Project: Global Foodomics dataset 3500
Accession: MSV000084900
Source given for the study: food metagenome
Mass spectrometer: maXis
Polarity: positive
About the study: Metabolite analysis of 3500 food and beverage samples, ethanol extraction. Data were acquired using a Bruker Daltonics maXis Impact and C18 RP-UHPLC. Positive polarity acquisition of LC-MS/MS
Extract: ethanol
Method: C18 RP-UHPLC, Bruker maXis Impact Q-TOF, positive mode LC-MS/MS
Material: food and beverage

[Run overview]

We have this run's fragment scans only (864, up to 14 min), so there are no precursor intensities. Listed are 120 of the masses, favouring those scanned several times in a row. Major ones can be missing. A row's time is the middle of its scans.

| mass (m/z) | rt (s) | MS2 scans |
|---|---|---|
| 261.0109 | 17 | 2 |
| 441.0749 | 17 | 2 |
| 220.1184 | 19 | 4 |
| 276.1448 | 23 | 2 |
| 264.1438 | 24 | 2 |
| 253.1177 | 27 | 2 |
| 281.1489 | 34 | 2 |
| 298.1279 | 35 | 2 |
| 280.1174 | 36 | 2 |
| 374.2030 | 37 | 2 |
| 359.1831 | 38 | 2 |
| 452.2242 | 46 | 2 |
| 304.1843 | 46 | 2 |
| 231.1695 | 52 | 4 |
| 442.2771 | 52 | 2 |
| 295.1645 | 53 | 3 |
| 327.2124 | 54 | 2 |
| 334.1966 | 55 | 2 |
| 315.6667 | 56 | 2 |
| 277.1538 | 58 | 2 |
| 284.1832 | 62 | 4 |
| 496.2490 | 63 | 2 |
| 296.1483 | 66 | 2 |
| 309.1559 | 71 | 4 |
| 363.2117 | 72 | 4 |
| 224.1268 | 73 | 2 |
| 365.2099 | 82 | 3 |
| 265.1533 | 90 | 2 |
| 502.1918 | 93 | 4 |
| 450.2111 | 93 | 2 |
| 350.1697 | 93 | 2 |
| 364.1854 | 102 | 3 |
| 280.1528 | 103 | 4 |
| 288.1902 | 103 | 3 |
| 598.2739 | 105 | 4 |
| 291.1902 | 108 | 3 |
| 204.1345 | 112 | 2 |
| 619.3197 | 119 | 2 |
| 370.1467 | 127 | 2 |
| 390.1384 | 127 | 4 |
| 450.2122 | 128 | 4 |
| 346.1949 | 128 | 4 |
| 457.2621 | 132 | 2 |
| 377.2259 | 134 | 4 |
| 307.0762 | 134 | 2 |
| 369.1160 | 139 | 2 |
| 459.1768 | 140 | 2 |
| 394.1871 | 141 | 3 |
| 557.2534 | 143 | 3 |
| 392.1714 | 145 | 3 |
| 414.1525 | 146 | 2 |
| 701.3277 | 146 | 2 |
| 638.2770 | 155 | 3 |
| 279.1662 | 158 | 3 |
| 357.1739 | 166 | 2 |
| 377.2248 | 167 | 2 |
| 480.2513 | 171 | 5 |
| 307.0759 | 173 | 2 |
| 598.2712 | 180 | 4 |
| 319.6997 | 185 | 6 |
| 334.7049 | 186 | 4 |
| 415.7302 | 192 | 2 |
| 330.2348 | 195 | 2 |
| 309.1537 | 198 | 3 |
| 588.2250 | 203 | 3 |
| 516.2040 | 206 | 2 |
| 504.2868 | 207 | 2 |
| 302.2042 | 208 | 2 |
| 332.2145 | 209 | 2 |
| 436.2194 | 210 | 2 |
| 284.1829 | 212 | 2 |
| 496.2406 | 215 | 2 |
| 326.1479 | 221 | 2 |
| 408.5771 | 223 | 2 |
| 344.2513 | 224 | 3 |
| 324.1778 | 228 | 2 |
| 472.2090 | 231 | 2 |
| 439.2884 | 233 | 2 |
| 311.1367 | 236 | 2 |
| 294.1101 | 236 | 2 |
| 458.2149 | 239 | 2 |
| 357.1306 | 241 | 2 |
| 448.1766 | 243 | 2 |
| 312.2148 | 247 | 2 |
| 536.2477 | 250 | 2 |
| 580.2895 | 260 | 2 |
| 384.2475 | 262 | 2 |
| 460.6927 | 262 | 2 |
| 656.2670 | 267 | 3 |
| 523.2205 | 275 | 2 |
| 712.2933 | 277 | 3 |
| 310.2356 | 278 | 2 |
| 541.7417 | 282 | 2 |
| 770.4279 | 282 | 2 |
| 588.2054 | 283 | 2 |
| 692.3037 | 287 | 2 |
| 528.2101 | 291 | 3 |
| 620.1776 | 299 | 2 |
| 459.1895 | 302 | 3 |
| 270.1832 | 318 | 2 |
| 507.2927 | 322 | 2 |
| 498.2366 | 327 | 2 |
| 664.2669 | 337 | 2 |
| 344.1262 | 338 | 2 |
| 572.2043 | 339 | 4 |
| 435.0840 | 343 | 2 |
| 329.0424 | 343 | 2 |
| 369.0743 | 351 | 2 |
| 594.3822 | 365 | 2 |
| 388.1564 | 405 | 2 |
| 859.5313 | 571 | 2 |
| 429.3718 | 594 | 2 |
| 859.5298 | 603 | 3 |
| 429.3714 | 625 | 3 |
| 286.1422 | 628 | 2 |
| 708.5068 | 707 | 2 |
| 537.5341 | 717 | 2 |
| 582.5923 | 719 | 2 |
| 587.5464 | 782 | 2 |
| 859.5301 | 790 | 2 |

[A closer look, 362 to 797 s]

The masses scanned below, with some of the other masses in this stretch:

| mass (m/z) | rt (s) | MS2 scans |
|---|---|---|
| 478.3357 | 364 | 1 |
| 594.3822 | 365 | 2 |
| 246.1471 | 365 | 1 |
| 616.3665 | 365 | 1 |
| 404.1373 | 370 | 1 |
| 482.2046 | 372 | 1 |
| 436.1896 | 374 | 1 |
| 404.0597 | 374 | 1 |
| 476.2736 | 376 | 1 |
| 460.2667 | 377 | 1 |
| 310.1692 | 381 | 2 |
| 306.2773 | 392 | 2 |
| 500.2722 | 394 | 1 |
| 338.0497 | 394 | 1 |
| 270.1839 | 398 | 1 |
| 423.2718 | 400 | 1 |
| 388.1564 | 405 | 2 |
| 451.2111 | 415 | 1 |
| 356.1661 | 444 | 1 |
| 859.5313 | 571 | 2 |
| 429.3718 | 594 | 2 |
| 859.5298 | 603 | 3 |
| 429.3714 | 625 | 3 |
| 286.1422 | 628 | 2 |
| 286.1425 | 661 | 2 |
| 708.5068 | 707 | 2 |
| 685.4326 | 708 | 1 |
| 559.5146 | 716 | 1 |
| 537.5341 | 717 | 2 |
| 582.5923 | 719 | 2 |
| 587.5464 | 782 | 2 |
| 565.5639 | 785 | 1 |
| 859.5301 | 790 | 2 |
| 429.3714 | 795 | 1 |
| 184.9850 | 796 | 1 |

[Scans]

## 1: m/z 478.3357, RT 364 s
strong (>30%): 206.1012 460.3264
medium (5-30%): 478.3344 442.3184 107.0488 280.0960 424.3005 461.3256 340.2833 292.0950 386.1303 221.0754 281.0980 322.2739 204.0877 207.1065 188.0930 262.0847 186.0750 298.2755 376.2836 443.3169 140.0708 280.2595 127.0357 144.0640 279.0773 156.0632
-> Tentative composition C24H48NO8+. Estimated probability 0.83.
Assigned peaks: 107.0488: C7H7O+; 140.0708: C7H10NO2+; 144.0640: C6H10NO3+; 156.0632: C7H10NO3+; 186.0750: C8H12NO4+; 206.1012: C8H16NO5+; 280.2595: C18H34NO+ (C6H14O7 lost); 340.2833: C20H38NO3+ (C4H10O5 lost); 376.2836: C23H38NO3+; 460.3264: C24H46NO7+ (H2O lost); 478.3344: precursor

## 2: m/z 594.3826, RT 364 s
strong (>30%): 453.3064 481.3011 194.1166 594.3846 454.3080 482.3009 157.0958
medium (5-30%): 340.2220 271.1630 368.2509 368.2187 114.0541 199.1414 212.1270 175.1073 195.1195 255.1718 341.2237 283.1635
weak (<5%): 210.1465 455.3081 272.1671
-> C30H52N5O7+; most likely C30H51N5O7 as [M+H]+. No structure assigned. Estimated probability 0.96.
Assigned peaks: 114.0541: C5H8NO2+; 157.0958: C7H13N2O2+; 175.1073: C7H15N2O3+; 194.1166: C11H16NO2+; 210.1465: C12H20NO2+; 212.1270: C11H18NO3+; 255.1718: C18H23O+; 271.1630: C13H23N2O4+; 283.1635: C14H23N2O4+; 368.2509: C19H34N3O4+; 482.3009: C28H40N3O4+; 594.3846: precursor
Possible structures for C30H51N5O7 [M+H]+ (probability): 11% Destruxin B, CCC(C)C1N=C(O)C2CCCN2C(=O)C(CC(C)C)OC(=O)CCN=C(O)C(C)N(C)C(=O)C(C(C)C)N(C)C1=O; 4% Bursaphelocide-B, CCC(C)C1N=C(O)C2CCCN2C(=O)C(C(C)CC)OC(=O)CCN=C(O)C(C)N(C)C(=O)C(C(C)C)N(C)C1=O; 85% not listed

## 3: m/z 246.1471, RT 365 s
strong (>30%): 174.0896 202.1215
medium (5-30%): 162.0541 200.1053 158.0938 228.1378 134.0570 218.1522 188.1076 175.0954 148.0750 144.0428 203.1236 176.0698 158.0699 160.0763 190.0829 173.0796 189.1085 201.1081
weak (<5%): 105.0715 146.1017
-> C15H20NO2+; most likely C15H19NO2 as [M+H]+. No structure assigned. Estimated probability 0.81.
Assigned peaks: 144.0428: C9H6NO+ (C6H14O lost); 148.0750: C9H10NO+ (C6H10O lost); 162.0541: C9H8NO2+ (C6H12 lost); 174.0896: C11H12NO+ (C4H8O lost); 176.0698: C10H10NO2+ (C5H10 lost); 200.1053: C13H14NO+ (C2H6O lost); 202.1215: C13H16NO+ (C2H4O lost); 218.1522: C14H20NO+ (CO lost); 228.1378: C15H18NO+ (H2O lost)

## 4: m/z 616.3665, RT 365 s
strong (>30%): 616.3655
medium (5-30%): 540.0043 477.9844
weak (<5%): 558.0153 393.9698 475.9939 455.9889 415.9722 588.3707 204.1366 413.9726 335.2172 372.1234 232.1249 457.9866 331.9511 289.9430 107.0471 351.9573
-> Comes out with scan 2, and together they fit one molecule, C30H51N5O7, as [M+H]+ there and [M+Na]+ here. So this ion is probably C30H51N5NaO7+.

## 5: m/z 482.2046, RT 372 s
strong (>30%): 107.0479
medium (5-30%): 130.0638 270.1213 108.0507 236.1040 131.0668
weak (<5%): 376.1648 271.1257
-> Fragments with one fitting formula: 130.0638 C9H8N+. Possible markers: 130.0638 (indole methylene). Formula candidates: C29H28N3O4+ 0.11.

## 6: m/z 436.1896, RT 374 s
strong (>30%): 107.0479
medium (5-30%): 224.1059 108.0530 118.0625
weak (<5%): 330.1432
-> C29H26NO3+; most likely C29H25NO3 as [M+H]+. No structure assigned. Estimated probability 0.70.
Assigned peaks: 107.0479: C7H7O+; 224.1059: C15H14NO+
Possible structures for C29H25NO3 [M+H]+ (probability): 46% Oc1ccccc1Cc1c(Cc2ccccc2O)n(Cc2ccccc2O)c2ccccc12; 54% not listed

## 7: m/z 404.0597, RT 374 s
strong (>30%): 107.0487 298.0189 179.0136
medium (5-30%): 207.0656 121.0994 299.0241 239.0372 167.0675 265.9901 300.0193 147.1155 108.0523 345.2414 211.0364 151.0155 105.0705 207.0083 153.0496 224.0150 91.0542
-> Fragments with one fitting formula: 147.1155 C11H15+, 91.0542 C7H7+. Formula candidates: C16H14ClF3N3O4+ 0.08.

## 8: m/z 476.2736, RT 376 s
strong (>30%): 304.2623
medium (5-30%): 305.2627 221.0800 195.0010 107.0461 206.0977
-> Tentatively GP-NAE 18:3, CCC=CCC=CCC=CCCCCCCCC(=O)NCCOP(=O)(O)OCC(O)CO or a related isomer (C23H42NO7P, [M+H]+). Estimated probability 0.53. Likely class: Glycerophospholipids.
Assigned peaks: 221.0800: C12H13O4+; 304.2623: C20H34NO+ (C3H9O6P lost)

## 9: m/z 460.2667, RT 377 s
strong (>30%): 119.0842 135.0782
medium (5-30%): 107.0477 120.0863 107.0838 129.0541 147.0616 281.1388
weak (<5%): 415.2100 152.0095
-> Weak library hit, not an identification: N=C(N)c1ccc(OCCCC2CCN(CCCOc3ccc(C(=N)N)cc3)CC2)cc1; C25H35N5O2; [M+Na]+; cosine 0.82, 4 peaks.

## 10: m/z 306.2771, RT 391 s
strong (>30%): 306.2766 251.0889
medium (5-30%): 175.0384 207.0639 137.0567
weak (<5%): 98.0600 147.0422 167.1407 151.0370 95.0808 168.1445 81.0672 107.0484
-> Ion formula C20H36NO+; adduct and structure open. This scan alone may not settle the call.

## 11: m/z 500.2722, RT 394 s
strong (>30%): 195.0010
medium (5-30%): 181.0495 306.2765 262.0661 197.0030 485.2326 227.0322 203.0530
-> Tentative composition C23H44NNaO7P+. Estimated probability 0.63.
Assigned peaks: 181.0495: C9H9O4+; 195.0010: C3H9NaO6P+
Possible structures for C23H44NO7P [M+Na]+ (probability): 42% GP-NAE 18:2, CCCCCC=CCC=CCCCCCCCC(=O)NCCOP(=O)(O)OCC(O)CO; 58% not listed

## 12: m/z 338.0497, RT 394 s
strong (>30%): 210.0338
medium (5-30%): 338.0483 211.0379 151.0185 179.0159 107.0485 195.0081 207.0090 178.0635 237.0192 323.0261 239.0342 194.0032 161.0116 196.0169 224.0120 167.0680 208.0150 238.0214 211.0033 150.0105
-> C15H16NO4S2+; most likely C15H15NO4S2 as [M+H]+. No structure assigned. Estimated probability 0.98. Likely class: Phenols.
Assigned peaks: 107.0485: C7H7O+; 167.0680: C9H11O3+ (C6H5NOS2 lost); 178.0635: C13H8N+; 179.0159: C9H7O2S+ (C6H9NO2S lost); 207.0090: C10H7O3S+ (C5H9NOS lost); 211.0033: C9H7O4S+ (C6H9NS lost); 237.0192: C11H9O4S+ (C4H7NS lost); 239.0342: C11H11O4S+ (C4H5NS lost); 338.0483: precursor
Possible structures for C15H15NO4S2 [M+H]+ (probability): 46% C=CCN1C(=O)C(=Cc2cc(OC)c(O)c(OC)c2)SC1=S; 54% not listed

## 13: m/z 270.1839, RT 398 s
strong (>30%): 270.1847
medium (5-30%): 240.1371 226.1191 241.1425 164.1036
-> Ion formula C18H24NO+; adduct and structure open.

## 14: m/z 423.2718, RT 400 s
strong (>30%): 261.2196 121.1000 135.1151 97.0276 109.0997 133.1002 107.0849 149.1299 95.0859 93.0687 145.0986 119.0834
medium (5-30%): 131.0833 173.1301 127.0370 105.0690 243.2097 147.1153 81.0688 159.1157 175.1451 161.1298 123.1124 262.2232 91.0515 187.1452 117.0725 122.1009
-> Ion formula C24H39O6+; adduct and structure open. Estimated probability 1.00.
Assigned peaks: 81.0688: C6H9+; 93.0687: C7H9+; 95.0859: C7H11+; 97.0276: C5H5O2+; 105.0690: C8H9+; 107.0849: C8H11+; 109.0997: C8H13+; 119.0834: C9H11+; 121.1000: C9H13+; 127.0370: C6H7O3+; 133.1002: C10H13+; 135.1151: C10H15+; 147.1153: C11H15+; 159.1157: C12H15+; 173.1301: C13H17+; 243.2097: C18H27+ (C6H12O6 lost); 261.2196: C18H29O+ (C6H10O5 lost)

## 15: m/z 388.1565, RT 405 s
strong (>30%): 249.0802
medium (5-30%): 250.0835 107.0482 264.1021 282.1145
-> Formula candidates: C15H27NNaO9+ 0.10.

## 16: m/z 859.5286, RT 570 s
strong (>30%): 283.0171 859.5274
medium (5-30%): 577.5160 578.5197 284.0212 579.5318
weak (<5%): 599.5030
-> C43H81NaO13P+; most likely C43H81O13P as [M+Na]+. No structure assigned. Estimated probability 0.96. Likely class: Glycerophospholipids.
Assigned peaks: 599.5030: C39H67O4+; 859.5274: precursor

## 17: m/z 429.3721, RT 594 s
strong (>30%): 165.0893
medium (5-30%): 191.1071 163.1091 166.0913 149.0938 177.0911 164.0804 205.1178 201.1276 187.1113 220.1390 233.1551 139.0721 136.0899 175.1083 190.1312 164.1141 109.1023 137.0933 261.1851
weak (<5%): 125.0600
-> Ion formula C29H49O2+; adduct and structure open. This scan alone may not settle the call. Estimated probability 0.97.
Assigned peaks: 125.0600: C7H9O2+; 149.0938: C10H13O+; 165.0893: C10H13O2+; 177.0911: C11H13O2+; 187.1113: C13H15O+; 201.1276: C14H17O+; 261.1851: C17H25O2+ (C12H24 lost)

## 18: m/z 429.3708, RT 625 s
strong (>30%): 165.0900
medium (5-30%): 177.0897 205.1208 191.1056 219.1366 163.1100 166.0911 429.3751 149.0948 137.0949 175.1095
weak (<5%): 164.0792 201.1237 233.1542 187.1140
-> C29H49O2+; most likely C29H48O2 as [M+H]+. No structure assigned. Estimated probability 0.73.
Assigned peaks: 137.0949: C9H13O+; 149.0948: C10H13O+; 163.1100: C11H15O+; 165.0900: C10H13O2+; 175.1095: C12H15O+; 177.0897: C11H13O2+; 191.1056: C12H15O2+; 205.1208: C13H17O2+; 219.1366: C14H19O2+

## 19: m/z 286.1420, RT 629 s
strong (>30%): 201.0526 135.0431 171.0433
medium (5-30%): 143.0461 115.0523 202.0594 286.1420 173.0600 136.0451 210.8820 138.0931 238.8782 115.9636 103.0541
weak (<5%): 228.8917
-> Level 3: C17H19NO3 | [M+H]+ | Piperine or isomer | O=C(C=CC=Cc1ccc2c(c1)OCO2)N1CCCCC1.
Assigned peaks: 115.0523: C9H7+ (C8H13NO3 lost); 135.0431: C8H7O2+ (C9H13NO lost); 171.0433: C11H7O2+ (C6H13NO lost); 201.0526: C12H9O3+ (C5H11N lost); 286.1420: precursor

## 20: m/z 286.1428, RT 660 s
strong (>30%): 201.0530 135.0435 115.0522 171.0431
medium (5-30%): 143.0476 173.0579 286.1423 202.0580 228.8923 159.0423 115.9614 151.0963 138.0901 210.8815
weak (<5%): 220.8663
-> [M+H]+, C17H19NO3, O=C(C=CC=Cc1ccc2c(c1)OCO2)N1CCCCC1, Piperine [level 2] No standard was run, so an isomer is possible.
Assigned peaks: 115.0522: C9H7+ (C8H13NO3 lost); 135.0435: C8H7O2+ (C9H13NO lost); 143.0476: C10H7O+ (C7H13NO2 lost); 159.0423: C10H7O2+ (C7H13NO lost); 171.0431: C11H7O2+ (C6H13NO lost); 173.0579: C11H9O2+ (*C=CC=Cc1ccc2c(c1)OCO2); 201.0530: C12H9O3+ (*C(=O)C=CC=Cc1ccc2c(c1)OCO2); 286.1423: precursor

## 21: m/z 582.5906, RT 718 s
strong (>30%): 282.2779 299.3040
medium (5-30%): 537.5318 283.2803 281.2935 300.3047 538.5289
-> Likely N-[2-(hexadecanoylamino)ethyl]octadecanamide, CCCCCCCCCCCCCCCCCC(=O)NCCNC(=O)CCCCCCCCCCCCCCC or a close isomer (C36H72N2O2, [M+NH4]+). Estimated probability 0.74.
Assigned peaks: 281.2935: C18H37N2+; 282.2779: C18H36NO+; 299.3040: C18H39N2O+; 537.5318: C34H69N2O2+ (C2H7N lost); 538.5289: C33H68N3O2+ (C3H8 lost)

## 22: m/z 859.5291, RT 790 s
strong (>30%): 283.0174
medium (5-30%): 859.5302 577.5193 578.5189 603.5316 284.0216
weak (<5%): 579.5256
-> C43H81NaO13P+; most likely C43H81O13P as [M+Na]+. No structure assigned. Estimated probability 0.97. Likely class: Glycerophospholipids.
Assigned peaks: 577.5193: C37H69O4+

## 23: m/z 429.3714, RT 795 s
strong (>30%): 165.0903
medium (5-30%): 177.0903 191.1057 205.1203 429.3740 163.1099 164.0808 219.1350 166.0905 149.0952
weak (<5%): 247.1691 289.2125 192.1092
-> Ion formula C29H49O2+; adduct and structure open. Estimated probability 0.98.
Assigned peaks: 149.0952: C10H13O+; 163.1099: C11H15O+; 165.0903: C10H13O2+; 177.0903: C11H13O2+; 191.1057: C12H15O2+; 205.1203: C13H17O2+; 219.1350: C14H19O2+; 247.1691: C16H23O2+ (C13H26 lost); 289.2125: C19H29O2+ (C10H20 lost); 429.3740: precursor
Possible structures for C29H48O2 [M+H]+ (probability): 26% Cc1c(C)c2c(c(C)c1O)CCC(C)(C=CCC(C)CCCC(C)CCCC(C)C)O2; 74% not listed

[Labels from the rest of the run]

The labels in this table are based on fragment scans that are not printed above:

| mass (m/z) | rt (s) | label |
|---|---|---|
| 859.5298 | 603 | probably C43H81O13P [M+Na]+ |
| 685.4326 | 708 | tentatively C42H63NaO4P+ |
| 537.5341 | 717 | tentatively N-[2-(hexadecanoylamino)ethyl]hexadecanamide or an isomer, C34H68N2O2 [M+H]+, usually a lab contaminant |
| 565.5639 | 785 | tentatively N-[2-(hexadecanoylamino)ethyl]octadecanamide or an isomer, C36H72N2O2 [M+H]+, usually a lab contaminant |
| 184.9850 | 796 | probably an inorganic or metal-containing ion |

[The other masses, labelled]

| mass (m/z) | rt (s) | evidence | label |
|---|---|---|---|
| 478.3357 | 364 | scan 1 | tentatively C24H48NO8+ |
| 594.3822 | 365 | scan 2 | probably C30H51N5O7 [M+H]+ |
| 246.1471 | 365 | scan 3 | probably C15H19NO2 [M+H]+ |
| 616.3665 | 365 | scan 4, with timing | probably [M+Na]+ of the molecule that gives 594.3822 (C30H51N5O7) |
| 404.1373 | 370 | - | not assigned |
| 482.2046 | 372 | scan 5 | not assigned |
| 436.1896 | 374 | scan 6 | probably C29H25NO3 [M+H]+ |
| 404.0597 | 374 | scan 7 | not assigned |
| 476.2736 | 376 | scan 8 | tentatively GP-NAE 18:3 or an isomer, C23H42NO7P [M+H]+ |
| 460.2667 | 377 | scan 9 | not assigned |
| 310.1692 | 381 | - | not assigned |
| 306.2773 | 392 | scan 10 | probably C20H36NO+ |
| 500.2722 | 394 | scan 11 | tentatively C23H44NNaO7P+ |
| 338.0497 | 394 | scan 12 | probably C15H15NO4S2 [M+H]+ |
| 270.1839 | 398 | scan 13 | probably C18H24NO+ |
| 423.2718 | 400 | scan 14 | C24H39O6+ |
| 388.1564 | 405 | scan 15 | not assigned |
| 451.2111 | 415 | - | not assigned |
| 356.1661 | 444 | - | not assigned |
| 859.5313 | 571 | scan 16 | probably C43H81O13P [M+Na]+ |
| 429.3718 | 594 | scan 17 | probably C29H49O2+ |
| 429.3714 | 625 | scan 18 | probably C29H48O2 [M+H]+ |
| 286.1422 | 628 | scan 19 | tentatively Piperine or an isomer, C17H19NO3 [M+H]+ |
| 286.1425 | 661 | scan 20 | putatively Piperine, C17H19NO3 [M+H]+ |
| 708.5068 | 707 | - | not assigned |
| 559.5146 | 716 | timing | probably [M+Na]+ of the molecule that gives 537.5341 (tentatively N-[2-(hexadecanoylamino)ethyl]hexadecanamide or an isomer), usually a lab contaminant |
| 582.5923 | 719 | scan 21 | likely N-[2-(hexadecanoylamino)ethyl]octadecanamide or an isomer, C36H72N2O2 [M+NH4]+, usually a lab contaminant |
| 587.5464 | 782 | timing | probably [M+Na]+ of the molecule that gives 565.5639 (tentatively N-[2-(hexadecanoylamino)ethyl]octadecanamide or an isomer), usually a lab contaminant |
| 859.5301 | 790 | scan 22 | probably C43H81O13P [M+Na]+ |
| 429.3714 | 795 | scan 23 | C29H49O2+ |

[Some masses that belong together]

- At 365 s, 2 masses probably come from one molecule, C30H51N5O7: 594.3822 [M+H]+ and 616.3665 [M+Na]+.
- At 717 s, 2 masses probably come from one molecule, tentatively N-[2-(hexadecanoylamino)ethyl]hexadecanamide or an isomer (C34H68N2O2), usually a lab contaminant: 537.5341 [M+H]+ and 559.5146 [M+Na]+.
- At 785 s, 2 masses probably come from one molecule, tentatively N-[2-(hexadecanoylamino)ethyl]octadecanamide or an isomer (C36H72N2O2), usually a lab contaminant: 565.5639 [M+H]+ and 587.5464 [M+Na]+.